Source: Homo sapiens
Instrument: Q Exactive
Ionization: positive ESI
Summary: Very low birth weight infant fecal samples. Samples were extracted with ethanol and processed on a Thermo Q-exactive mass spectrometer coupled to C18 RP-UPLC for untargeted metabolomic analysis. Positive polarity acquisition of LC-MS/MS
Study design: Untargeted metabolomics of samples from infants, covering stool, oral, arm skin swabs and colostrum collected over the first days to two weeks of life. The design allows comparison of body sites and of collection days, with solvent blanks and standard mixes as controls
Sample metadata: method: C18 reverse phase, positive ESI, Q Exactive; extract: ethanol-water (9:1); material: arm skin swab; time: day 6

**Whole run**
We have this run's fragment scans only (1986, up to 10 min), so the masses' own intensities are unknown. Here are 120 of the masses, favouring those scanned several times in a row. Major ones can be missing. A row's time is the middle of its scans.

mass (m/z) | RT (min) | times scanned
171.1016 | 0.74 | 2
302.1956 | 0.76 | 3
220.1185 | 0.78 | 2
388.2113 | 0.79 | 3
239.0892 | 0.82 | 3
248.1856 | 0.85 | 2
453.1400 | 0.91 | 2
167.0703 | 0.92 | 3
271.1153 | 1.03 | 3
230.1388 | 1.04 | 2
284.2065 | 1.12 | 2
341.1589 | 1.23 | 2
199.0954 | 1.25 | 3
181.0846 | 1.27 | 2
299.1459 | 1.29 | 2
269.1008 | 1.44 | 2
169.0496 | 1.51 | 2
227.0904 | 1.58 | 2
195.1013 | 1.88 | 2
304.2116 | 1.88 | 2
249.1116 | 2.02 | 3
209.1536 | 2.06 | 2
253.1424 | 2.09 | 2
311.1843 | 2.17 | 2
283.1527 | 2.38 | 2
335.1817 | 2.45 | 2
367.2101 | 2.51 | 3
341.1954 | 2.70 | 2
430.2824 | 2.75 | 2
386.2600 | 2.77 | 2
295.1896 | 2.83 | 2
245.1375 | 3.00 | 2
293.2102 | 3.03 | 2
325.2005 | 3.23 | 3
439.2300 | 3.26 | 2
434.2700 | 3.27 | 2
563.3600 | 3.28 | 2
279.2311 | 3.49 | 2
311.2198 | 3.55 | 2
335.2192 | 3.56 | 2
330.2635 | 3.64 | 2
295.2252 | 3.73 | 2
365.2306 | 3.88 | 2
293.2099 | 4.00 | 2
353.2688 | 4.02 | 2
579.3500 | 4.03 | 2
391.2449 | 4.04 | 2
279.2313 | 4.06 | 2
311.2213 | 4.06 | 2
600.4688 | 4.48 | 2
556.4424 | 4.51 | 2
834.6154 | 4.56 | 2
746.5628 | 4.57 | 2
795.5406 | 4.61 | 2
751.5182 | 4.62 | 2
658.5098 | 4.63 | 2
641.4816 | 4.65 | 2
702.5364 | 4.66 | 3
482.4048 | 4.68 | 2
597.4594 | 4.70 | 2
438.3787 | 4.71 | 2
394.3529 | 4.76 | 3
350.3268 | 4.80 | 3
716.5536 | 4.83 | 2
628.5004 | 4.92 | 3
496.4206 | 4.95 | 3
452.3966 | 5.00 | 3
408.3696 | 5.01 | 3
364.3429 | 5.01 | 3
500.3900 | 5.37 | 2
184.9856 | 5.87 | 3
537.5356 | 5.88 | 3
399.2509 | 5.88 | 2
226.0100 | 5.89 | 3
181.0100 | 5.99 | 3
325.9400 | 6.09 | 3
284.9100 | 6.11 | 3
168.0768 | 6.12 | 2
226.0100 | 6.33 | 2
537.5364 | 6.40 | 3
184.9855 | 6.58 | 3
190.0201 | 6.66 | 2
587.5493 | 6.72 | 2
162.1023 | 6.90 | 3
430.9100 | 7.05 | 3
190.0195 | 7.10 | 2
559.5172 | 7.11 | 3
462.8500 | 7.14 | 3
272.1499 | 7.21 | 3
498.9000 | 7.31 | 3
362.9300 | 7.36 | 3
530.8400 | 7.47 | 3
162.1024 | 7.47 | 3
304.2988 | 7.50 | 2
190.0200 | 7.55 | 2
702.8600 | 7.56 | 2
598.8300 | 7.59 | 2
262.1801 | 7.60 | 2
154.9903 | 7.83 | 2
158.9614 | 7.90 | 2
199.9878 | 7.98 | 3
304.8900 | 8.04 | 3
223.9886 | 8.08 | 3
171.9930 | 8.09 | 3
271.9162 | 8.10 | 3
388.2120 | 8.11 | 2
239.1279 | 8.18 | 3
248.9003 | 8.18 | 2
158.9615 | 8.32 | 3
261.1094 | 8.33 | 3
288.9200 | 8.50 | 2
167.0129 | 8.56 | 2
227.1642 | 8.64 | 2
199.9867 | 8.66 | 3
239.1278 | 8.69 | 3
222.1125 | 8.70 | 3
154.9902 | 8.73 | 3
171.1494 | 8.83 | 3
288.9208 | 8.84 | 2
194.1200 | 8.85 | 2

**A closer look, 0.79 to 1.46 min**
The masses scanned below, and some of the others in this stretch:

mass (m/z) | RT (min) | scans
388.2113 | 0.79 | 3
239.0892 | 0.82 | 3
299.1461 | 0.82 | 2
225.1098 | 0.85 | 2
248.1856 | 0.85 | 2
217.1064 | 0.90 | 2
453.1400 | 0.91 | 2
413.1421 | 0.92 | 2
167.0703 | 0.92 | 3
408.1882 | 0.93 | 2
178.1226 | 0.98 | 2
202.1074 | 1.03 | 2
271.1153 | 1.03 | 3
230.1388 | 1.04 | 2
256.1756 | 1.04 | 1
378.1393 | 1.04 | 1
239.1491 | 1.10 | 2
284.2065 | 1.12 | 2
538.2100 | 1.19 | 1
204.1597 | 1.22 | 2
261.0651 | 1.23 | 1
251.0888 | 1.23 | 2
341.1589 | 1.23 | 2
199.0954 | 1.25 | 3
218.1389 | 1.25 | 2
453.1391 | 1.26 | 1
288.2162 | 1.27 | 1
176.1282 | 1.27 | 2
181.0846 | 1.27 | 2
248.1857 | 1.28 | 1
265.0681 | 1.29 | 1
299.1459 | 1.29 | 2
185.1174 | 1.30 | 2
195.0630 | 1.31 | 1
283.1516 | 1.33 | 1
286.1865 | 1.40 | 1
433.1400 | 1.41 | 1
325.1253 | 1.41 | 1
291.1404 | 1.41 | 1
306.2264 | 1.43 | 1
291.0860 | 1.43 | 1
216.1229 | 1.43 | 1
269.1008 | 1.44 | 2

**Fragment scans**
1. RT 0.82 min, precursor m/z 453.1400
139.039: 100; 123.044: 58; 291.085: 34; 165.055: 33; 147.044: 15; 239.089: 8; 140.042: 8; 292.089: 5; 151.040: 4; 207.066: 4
Ion C21H25O11+, likely [M+H]+ of C21H24O11; structure open. Estimated probability 0.99. Likely class: Flavonoids.
Possible structures for C21H24O11 [M+H]+ (probability): Catechin 7-O-glucopyranoside, OCC1OC(Oc2cc(O)c3c(c2)OC(c2ccc(O)c(O)c2)C(O)C3)C(O)C(O)C1O 50% | Catechin-5-O-glucoside, OCC1OC(Oc2cc(O)cc3c2CC(O)C(c2ccc(O)c(O)c2)O3)C(O)C(O)C1O 17% | Catechin 4'-O-glucopyranoside, OCC1OC(Oc2ccc(C3Oc4cc(O)cc(O)c4CC3O)cc2O)C(O)C(O)C1O 7% | Catechin 3'-glucoside, OCC1OC(Oc2cc(C3Oc4cc(O)cc(O)c4CC3O)ccc2O)C(O)C(O)C1O 5% | something else 21%
Peaks: 291.085 C15H15O6+ | 165.055 C9H9O3+ | 151.040 C8H7O3+ | 147.044 C9H7O2+ | 139.039 C7H7O3+ | 123.044 C7H7O2+

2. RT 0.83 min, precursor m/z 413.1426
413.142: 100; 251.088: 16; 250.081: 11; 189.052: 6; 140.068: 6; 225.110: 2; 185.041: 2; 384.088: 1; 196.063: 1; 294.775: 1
Ion C17H26NaO10+, likely [M+Na]+ of C17H26O10; structure open. Estimated probability 0.98.
Possible structures for C17H26O10 [M+Na]+ (probability): COc1cc(CC(O)CO)cc(OC)c1OC1OC(CO)C(O)C(O)C1O 48% | something else 52%
Peaks: 413.142 C17H26NaO10+ precursor | 251.088 C11H16NaO5+ | 250.081 C11H15NaO5+• | 225.110 C10H18NaO4+ | 189.052 C9H10NaO3+ | 185.041 C6H10NaO5+

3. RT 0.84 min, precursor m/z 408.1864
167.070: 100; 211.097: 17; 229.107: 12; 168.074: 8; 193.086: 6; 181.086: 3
Appears at about the same time as scan 2, and the two masses fit one molecule, C17H26O10, as [M+Na]+ there and [M+NH4]+ here. Tentatively COc1cc(CC(O)CO)cc(OC)c1OC1OC(CO)C(O)C(O)C1O or a related isomer (C17H26O10, [M+NH4]+). Estimated probability 0.53.
Peaks: 229.107 C11H17O5+ | 211.097 C11H15O4+ | 193.086 C11H13O3+ | 167.070 C9H11O3+

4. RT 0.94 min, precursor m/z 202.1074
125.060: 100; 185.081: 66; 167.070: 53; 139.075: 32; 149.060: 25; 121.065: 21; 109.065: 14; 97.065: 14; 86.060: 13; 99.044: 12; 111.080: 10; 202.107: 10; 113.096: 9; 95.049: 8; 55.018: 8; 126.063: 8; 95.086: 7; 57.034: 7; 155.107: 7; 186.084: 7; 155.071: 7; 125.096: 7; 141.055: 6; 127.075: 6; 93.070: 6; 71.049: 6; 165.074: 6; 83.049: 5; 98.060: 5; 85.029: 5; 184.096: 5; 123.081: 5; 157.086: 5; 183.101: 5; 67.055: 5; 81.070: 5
The ion is C9H16NO4+. Estimated probability 1.00.
Peaks: 202.107 C9H16NO4+ precursor | 185.081 C9H13O4+ loss of NH3 | 184.096 C9H14NO3+ loss of H2O | 167.070 C9H11O3+ loss of H2O + NH3 | 157.086 C8H13O3+ loss of CH3NO | 155.071 C8H11O3+ loss of CH5NO | 149.060 C9H9O2+ loss of 2 H2O + NH3 | 141.055 C7H9O3+ loss of C2H7NO | 139.075 C8H11O2+ loss of CH5NO2 | 127.075 C7H11O2+ loss of C2H5NO2 | 125.060 C7H9O2+ loss of C2H7NO2 | 121.065 C8H9O+ | 113.096 C7H13O+ loss of C2H3NO3 | 111.080 C7H11O+ loss of C2H5NO3 | 109.065 C7H9O+ loss of C2H7NO3 | 99.044 C5H7O2+ | 97.065 C6H9O+ | 95.086 C7H11+ | 95.049 C6H7O+ | 93.070 C7H9+ | 85.029 C4H5O2+ | 83.049 C5H7O+ | 81.070 C6H9+ | 71.049 C4H7O+ | 67.055 C5H7+ | 57.034 C3H5O+ | 55.018 C3H3O+

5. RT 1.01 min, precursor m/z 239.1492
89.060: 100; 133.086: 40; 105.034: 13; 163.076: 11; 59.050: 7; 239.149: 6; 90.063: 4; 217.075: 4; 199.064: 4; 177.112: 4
The ion is C10H23O6+. Estimated probability 1.00. Likely class: Organooxygen compounds. May be an in-source fragment.
Peaks: 239.149 C10H23O6+ precursor | 133.086 C6H13O3+ | 105.034 C7H5O+ | 89.060 C4H9O2+ | 59.050 C3H7O+

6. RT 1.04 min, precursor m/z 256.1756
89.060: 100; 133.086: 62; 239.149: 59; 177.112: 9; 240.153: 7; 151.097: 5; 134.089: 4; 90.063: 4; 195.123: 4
pentaethylene glycol, OCCOCCOCCOCCOCCO; C10H22O6, [M+NH4]+. No standard was run. Estimated probability 0.91. Likely class: Organooxygen compounds.
Possible structures for C10H22O6 [M+NH4]+ (probability): pentaethylene glycol, OCCOCCOCCOCCOCCO 91% | something else 9%
Peaks: 239.149 C10H23O6+ loss of NH3 | 177.112 C8H17O4+ | 151.097 C6H15O4+ | 133.086 C6H13O3+ | 89.060 C4H9O2+

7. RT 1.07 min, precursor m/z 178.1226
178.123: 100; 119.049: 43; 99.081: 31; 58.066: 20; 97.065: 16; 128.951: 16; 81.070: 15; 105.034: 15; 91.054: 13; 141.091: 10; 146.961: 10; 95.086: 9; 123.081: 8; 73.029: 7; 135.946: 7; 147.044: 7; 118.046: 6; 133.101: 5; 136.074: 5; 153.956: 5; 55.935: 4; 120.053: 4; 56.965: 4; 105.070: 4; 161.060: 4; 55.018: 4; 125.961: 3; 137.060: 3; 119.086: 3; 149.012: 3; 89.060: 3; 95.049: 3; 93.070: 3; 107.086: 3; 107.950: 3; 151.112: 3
Ion C11H16NO+, likely [M+H]+ of C11H15NO; structure open. Estimated probability 0.96.
Possible structures (probability): Metaterol, CC(C)NCC(O)c1cccc(O)c1 as [M+H-H2O]+ 7% | Deterenol, CC(C)NCC(O)c1ccc(O)cc1 as [M+H-H2O]+ 5% | 3-methyl-5-(3-methylfuran-2-yl)pentanenitrile, Cc1ccoc1CCC(C)CC#N as [M+H]+ 3% | something else 85%
Peaks: 178.123 C11H16NO+ precursor | 151.112 C10H15O+ loss of HCN | 133.101 C10H13+ loss of CH3NO | 119.086 C9H11+ loss of C2H5NO | 119.049 C8H7O+ loss of C3H9N | 107.086 C8H11+ loss of C3H5NO | 105.070 C8H9+ loss of C3H7NO | 105.034 C7H5O+ loss of C4H11N | 99.081 C6H11O+ loss of C5H5N | 97.065 C6H9O+ loss of C5H7N | 95.086 C7H11+ loss of C4H5NO | 95.049 C6H7O+ loss of C5H9N | 93.070 C7H9+ loss of C4H7NO | 91.054 C7H7+ loss of C4H9NO | 81.070 C6H9+ loss of C5H7NO | 58.066 C3H8N+ | 55.018 C3H3O+

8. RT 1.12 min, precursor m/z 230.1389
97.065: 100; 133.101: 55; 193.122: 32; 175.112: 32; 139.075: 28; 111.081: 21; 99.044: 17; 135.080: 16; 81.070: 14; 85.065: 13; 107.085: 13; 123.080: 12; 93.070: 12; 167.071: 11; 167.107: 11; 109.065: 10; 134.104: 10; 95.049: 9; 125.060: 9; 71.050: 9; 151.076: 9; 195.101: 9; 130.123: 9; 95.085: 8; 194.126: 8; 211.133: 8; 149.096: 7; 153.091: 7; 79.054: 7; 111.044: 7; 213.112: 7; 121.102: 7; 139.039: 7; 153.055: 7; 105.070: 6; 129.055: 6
Ion C11H20NO4+, likely [M+NH4]+ of C11H16O4; structure open. Estimated probability 0.97.
Peaks: 213.112 C11H17O4+ loss of NH3 | 195.101 C11H15O3+ loss of H2O + NH3 | 167.107 C10H15O2+ loss of CH5NO2 | 167.071 C9H11O3+ | 153.091 C9H13O2+ loss of C2H7NO2 | 153.055 C8H9O3+ | 151.076 C9H11O2+ | 149.096 C10H13O+ | 139.075 C8H11O2+ loss of C3H9NO2 | 135.080 C9H11O+ | 133.101 C10H13+ | 129.055 C6H9O3+ | 125.060 C7H9O2+ | 121.102 C9H13+ | 111.081 C7H11O+ | 111.044 C6H7O2+ | 109.065 C7H9O+ | 107.085 C8H11+ | 105.070 C8H9+ | 99.044 C5H7O2+ | 97.065 C6H9O+ | 95.085 C7H11+ | 95.049 C6H7O+ | 93.070 C7H9+ | 85.065 C5H9O+ | 81.070 C6H9+ | 79.054 C6H7+ | 71.050 C4H7O+

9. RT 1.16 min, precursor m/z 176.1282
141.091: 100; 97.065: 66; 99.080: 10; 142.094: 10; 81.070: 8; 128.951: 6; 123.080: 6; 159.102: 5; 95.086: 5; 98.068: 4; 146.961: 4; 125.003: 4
Ion C8H18NO3+, likely [M+NH4]+ of C8H14O3; structure open. Estimated probability 0.97.
Possible structures for C8H14O3 [M+NH4]+ (probability): 5-ethyl-5-[(1R)-1-hydroxyethyl]oxolan-2-one, CCC1(C(C)O)CCC(=O)O1 5% | 4-ethyl-5-oxohexanoic acid, CCC(CCC(=O)O)C(C)=O 5% | 6-(1-hydroxyethyl)-5-methyloxan-2-one, CC(O)C1OC(=O)CCC1C 4% | something else 86%
Peaks: 159.102 C8H15O3+ loss of NH3 | 141.091 C8H13O2+ loss of H2O + NH3 | 99.080 C6H11O+ loss of C2H7NO2 | 97.065 C6H9O+ | 95.086 C7H11+ | 81.070 C6H9+

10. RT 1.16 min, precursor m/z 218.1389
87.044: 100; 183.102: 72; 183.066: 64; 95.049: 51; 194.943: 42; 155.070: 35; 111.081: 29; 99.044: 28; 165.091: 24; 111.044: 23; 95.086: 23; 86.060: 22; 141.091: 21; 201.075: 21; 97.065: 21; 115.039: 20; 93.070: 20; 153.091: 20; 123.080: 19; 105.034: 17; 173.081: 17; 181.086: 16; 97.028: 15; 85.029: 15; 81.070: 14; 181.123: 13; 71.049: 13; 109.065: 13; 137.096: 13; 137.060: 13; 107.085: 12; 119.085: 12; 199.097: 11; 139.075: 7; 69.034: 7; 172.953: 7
The ion is C10H20NO4+. Estimated probability 1.00.
Peaks: 183.102 C10H15O3+ loss of H2O + NH3 | 173.081 C8H13O4+ loss of C2H7N | 165.091 C10H13O2+ loss of 2 H2O + NH3 | 155.070 C8H11O3+ | 153.091 C9H13O2+ | 141.091 C8H13O2+ loss of C2H7NO2 | 139.075 C8H11O2+ | 137.096 C9H13O+ | 137.060 C8H9O2+ | 119.085 C9H11+ | 115.039 C5H7O3+ | 111.081 C7H11O+ | 111.044 C6H7O2+ | 109.065 C7H9O+ | 107.085 C8H11+ | 105.034 C7H5O+ | 99.044 C5H7O2+ | 97.065 C6H9O+ | 97.028 C5H5O2+ | 95.086 C7H11+ | 95.049 C6H7O+ | 93.070 C7H9+ | 87.044 C4H7O2+ | 85.029 C4H5O2+ | 81.070 C6H9+ | 71.049 C4H7O+ | 69.034 C4H5O+

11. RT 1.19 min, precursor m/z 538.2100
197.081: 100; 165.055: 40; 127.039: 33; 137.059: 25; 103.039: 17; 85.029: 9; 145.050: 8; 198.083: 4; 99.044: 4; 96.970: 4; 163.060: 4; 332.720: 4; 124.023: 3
Ion C22H36NO14+, likely [M+NH4]+ of C22H32O14; structure open. Estimated probability 0.99.
Peaks: 197.081 C10H13O4+ | 165.055 C9H9O3+ | 145.050 C6H9O4+ | 137.059 C8H9O2+ | 127.039 C6H7O3+ | 103.039 C4H7O3+ | 85.029 C4H5O2+

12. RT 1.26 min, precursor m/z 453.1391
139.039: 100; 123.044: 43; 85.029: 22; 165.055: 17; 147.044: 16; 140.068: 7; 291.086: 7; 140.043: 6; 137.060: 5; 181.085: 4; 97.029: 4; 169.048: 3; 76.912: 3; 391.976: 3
Ion C21H25O11+, likely [M+H]+ of C21H24O11; structure open. Estimated probability 0.96. Likely class: Flavonoids.
Possible structures for C21H24O11 [M+H]+ (probability): Catechin 7-O-glucopyranoside, OCC1OC(Oc2cc(O)c3c(c2)OC(c2ccc(O)c(O)c2)C(O)C3)C(O)C(O)C1O 50% | Catechin-5-O-glucoside, OCC1OC(Oc2cc(O)cc3c2CC(O)C(c2ccc(O)c(O)c2)O3)C(O)C(O)C1O 17% | Catechin 4'-O-glucopyranoside, OCC1OC(Oc2ccc(C3Oc4cc(O)cc(O)c4CC3O)cc2O)C(O)C(O)C1O 7% | Catechin 3'-glucoside, OCC1OC(Oc2cc(C3Oc4cc(O)cc(O)c4CC3O)ccc2O)C(O)C(O)C1O 5% | something else 21%
Peaks: 291.086 C15H15O6+ | 165.055 C9H9O3+ | 147.044 C9H7O2+ | 139.039 C7H7O3+ | 137.060 C8H9O2+ | 123.044 C7H7O2+ | 85.029 C4H5O2+

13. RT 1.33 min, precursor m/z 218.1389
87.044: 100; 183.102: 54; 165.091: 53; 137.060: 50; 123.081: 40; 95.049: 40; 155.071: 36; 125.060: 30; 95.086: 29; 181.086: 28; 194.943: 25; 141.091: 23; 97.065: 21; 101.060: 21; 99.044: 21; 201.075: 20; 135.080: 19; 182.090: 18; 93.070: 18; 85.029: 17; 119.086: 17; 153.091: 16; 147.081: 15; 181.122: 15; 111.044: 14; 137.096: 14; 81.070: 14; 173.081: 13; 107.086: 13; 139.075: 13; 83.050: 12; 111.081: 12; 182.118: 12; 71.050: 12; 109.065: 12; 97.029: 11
Ion C10H20NO4+, likely [M+NH4]+ of C10H16O4; structure open. Estimated probability 0.98.
Peaks: 183.102 C10H15O3+ loss of H2O + NH3 | 182.118 C10H16NO2+ loss of 2 H2O | 173.081 C8H13O4+ loss of C2H7N | 165.091 C10H13O2+ loss of 2 H2O + NH3 | 155.071 C8H11O3+ | 153.091 C9H13O2+ | 147.081 C10H11O+ | 141.091 C8H13O2+ loss of C2H7NO2 | 139.075 C8H11O2+ | 137.096 C9H13O+ | 137.060 C8H9O2+ | 135.080 C9H11O+ | 125.060 C7H9O2+ | 119.086 C9H11+ | 111.081 C7H11O+ | 111.044 C6H7O2+ | 109.065 C7H9O+ | 107.086 C8H11+ | 101.060 C5H9O2+ | 99.044 C5H7O2+ | 97.065 C6H9O+ | 97.029 C5H5O2+ | 95.086 C7H11+ | 95.049 C6H7O+ | 93.070 C7H9+ | 87.044 C4H7O2+ | 85.029 C4H5O2+ | 83.050 C5H7O+ | 81.070 C6H9+ | 71.050 C4H7O+

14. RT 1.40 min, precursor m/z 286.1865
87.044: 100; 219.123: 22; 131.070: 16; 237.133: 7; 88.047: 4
Ion C11H28NO7+, likely [M+NH4]+ of C11H24O7; structure open. Estimated probability 0.71.
Possible structures for C11H24O7 [M+NH4]+ (probability): COC(O)COCCOCCOCCOCCO 15% | something else 85%
Peaks: 237.133 C10H21O6+ | 219.123 C10H19O5+ | 131.070 C6H11O3+ | 87.044 C4H7O2+

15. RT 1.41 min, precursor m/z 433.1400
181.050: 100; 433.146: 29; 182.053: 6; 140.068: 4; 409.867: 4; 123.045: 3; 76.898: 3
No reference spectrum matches. Formula candidates: C15H26N2NaO11+ 0.08.

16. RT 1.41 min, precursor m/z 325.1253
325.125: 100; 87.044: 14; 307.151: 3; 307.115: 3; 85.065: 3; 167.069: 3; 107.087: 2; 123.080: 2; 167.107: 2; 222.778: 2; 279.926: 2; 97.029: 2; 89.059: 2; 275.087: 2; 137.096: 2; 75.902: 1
Ion formula probably C14H22NaO7+. This scan alone may not settle the call. Estimated probability 0.80.
Possible structures for C14H22O7 [M+Na]+ (probability): CCC(CC(O)C(O)C(O)C1CC=CC(=O)O1)OC(C)=O 11% | CC(=O)OC1C2OC(C)(C)OC2COC2OC(C)(C)OC21 3% | something else 86%
Peaks: 325.125 C14H22NaO7+ precursor | 307.115 C14H20NaO6+ loss of H2O | 167.107 C10H15O2+ | 167.069 C9H11O3+ | 137.096 C9H13O+ | 107.087 C8H11+ | 97.029 C5H5O2+ | 89.059 C4H9O2+ | 87.044 C4H7O2+ | 85.065 C5H9O+

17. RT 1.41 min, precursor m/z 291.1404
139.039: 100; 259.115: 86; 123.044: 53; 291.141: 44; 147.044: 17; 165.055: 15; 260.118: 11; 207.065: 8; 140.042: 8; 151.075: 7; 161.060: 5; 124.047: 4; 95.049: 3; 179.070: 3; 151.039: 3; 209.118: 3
Elutes with scan 14, and the two masses fit one molecule, C11H24O7, as [M+NH4]+ there and [M+Na]+ here. So this ion is probably C11H24NaO7+.
Peaks: 291.141 C11H24NaO7+ precursor | 259.115 C10H20NaO6+ loss of CH4O | 151.075 C9H11O2+ | 139.039 C7H7O3+ | 123.044 C7H7O2+

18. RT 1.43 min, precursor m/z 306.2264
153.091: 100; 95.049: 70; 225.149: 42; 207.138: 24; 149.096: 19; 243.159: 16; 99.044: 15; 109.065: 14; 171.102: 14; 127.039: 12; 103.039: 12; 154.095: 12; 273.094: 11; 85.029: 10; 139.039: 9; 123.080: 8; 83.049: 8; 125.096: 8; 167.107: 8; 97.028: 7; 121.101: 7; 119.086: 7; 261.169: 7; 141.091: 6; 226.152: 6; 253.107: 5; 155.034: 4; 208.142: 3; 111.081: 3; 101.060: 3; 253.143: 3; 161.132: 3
Ion formula probably C15H32NO5+. Estimated probability 0.69.
Peaks: 261.169 C13H25O5+ loss of C2H7N | 243.159 C13H23O4+ | 225.149 C13H21O3+ | 207.138 C13H19O2+ | 167.107 C10H15O2+ | 153.091 C9H13O2+ | 149.096 C10H13O+ | 141.091 C8H13O2+ | 139.039 C7H7O3+ | 127.039 C6H7O3+ | 121.101 C9H13+ | 119.086 C9H11+ | 109.065 C7H9O+ | 103.039 C4H7O3+ | 99.044 C5H7O2+ | 97.028 C5H5O2+ | 95.049 C6H7O+ | 85.029 C4H5O2+ | 83.049 C5H7O+

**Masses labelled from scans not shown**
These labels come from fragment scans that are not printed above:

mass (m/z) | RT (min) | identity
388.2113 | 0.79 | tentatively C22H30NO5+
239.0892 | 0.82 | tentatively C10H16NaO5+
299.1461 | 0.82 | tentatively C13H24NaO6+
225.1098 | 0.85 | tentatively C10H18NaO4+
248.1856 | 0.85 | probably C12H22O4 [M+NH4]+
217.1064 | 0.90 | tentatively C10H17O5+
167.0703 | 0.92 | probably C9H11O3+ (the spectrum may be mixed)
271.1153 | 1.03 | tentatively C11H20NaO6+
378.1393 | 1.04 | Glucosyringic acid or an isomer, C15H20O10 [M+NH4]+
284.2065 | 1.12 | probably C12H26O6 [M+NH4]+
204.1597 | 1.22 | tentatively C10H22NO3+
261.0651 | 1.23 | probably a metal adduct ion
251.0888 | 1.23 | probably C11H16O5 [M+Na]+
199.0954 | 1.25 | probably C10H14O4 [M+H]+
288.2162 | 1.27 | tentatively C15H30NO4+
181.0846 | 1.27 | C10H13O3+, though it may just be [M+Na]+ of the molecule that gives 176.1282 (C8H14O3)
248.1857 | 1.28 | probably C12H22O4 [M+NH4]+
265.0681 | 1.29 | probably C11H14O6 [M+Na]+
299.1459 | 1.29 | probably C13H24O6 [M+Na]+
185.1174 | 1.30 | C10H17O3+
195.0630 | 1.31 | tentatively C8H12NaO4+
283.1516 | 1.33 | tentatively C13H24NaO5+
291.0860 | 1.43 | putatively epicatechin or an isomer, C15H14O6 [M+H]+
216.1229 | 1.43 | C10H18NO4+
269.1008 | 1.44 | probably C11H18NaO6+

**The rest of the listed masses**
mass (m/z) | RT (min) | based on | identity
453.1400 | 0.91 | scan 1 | probably C21H24O11 [M+H]+
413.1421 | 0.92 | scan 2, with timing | probably [M+Na]+ of the molecule that gives 408.1882 (tentatively COc1cc(CC(O)CO)cc(OC)c1OC1OC(CO)C(O)C(O)C1O or an isomer)
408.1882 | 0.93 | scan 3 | tentatively COc1cc(CC(O)CO)cc(OC)c1OC1OC(CO)C(O)C(O)C1O or an isomer, C17H26O10 [M+NH4]+
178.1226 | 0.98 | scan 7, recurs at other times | probably C11H15NO [M+H]+ (perhaps background, or a peak's tail)
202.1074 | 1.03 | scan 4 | C9H16NO4+
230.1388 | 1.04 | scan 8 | probably C11H16O4 [M+NH4]+
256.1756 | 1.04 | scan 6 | pentaethylene glycol, C10H22O6 [M+NH4]+, usually a lab contaminant
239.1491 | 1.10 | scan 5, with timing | probably [M+H]+ of the molecule that gives 256.1756 (pentaethylene glycol), usually a lab contaminant
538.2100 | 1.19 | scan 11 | probably C22H32O14 [M+NH4]+
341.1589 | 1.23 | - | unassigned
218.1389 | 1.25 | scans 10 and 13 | probably C10H16O4 [M+NH4]+
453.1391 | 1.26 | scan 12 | probably C21H24O11 [M+H]+
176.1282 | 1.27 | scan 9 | probably C8H14O3 [M+NH4]+
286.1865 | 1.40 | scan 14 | probably C11H24O7 [M+NH4]+
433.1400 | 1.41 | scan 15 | unassigned
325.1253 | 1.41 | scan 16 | tentatively C14H22NaO7+
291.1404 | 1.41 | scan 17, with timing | probably [M+Na]+ of the molecule that gives 286.1865 (C11H24O7)
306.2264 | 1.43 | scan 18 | tentatively C15H32NO5+

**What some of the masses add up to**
- At 0.93 min, 2 masses probably come from one molecule, tentatively COc1cc(CC(O)CO)cc(OC)c1OC1OC(CO)C(O)C(O)C1O or an isomer (C17H26O10): 408.1882 [M+NH4]+ and 413.1421 [M+Na]+.
- At 1.04 min, 2 masses probably come from one molecule, pentaethylene glycol (C10H22O6), usually a lab contaminant: 256.1756 [M+NH4]+ and 239.1491 [M+H]+.
- At 1.40 min, 2 masses probably come from one molecule, C11H24O7: 286.1865 [M+NH4]+ and 291.1404 [M+Na]+.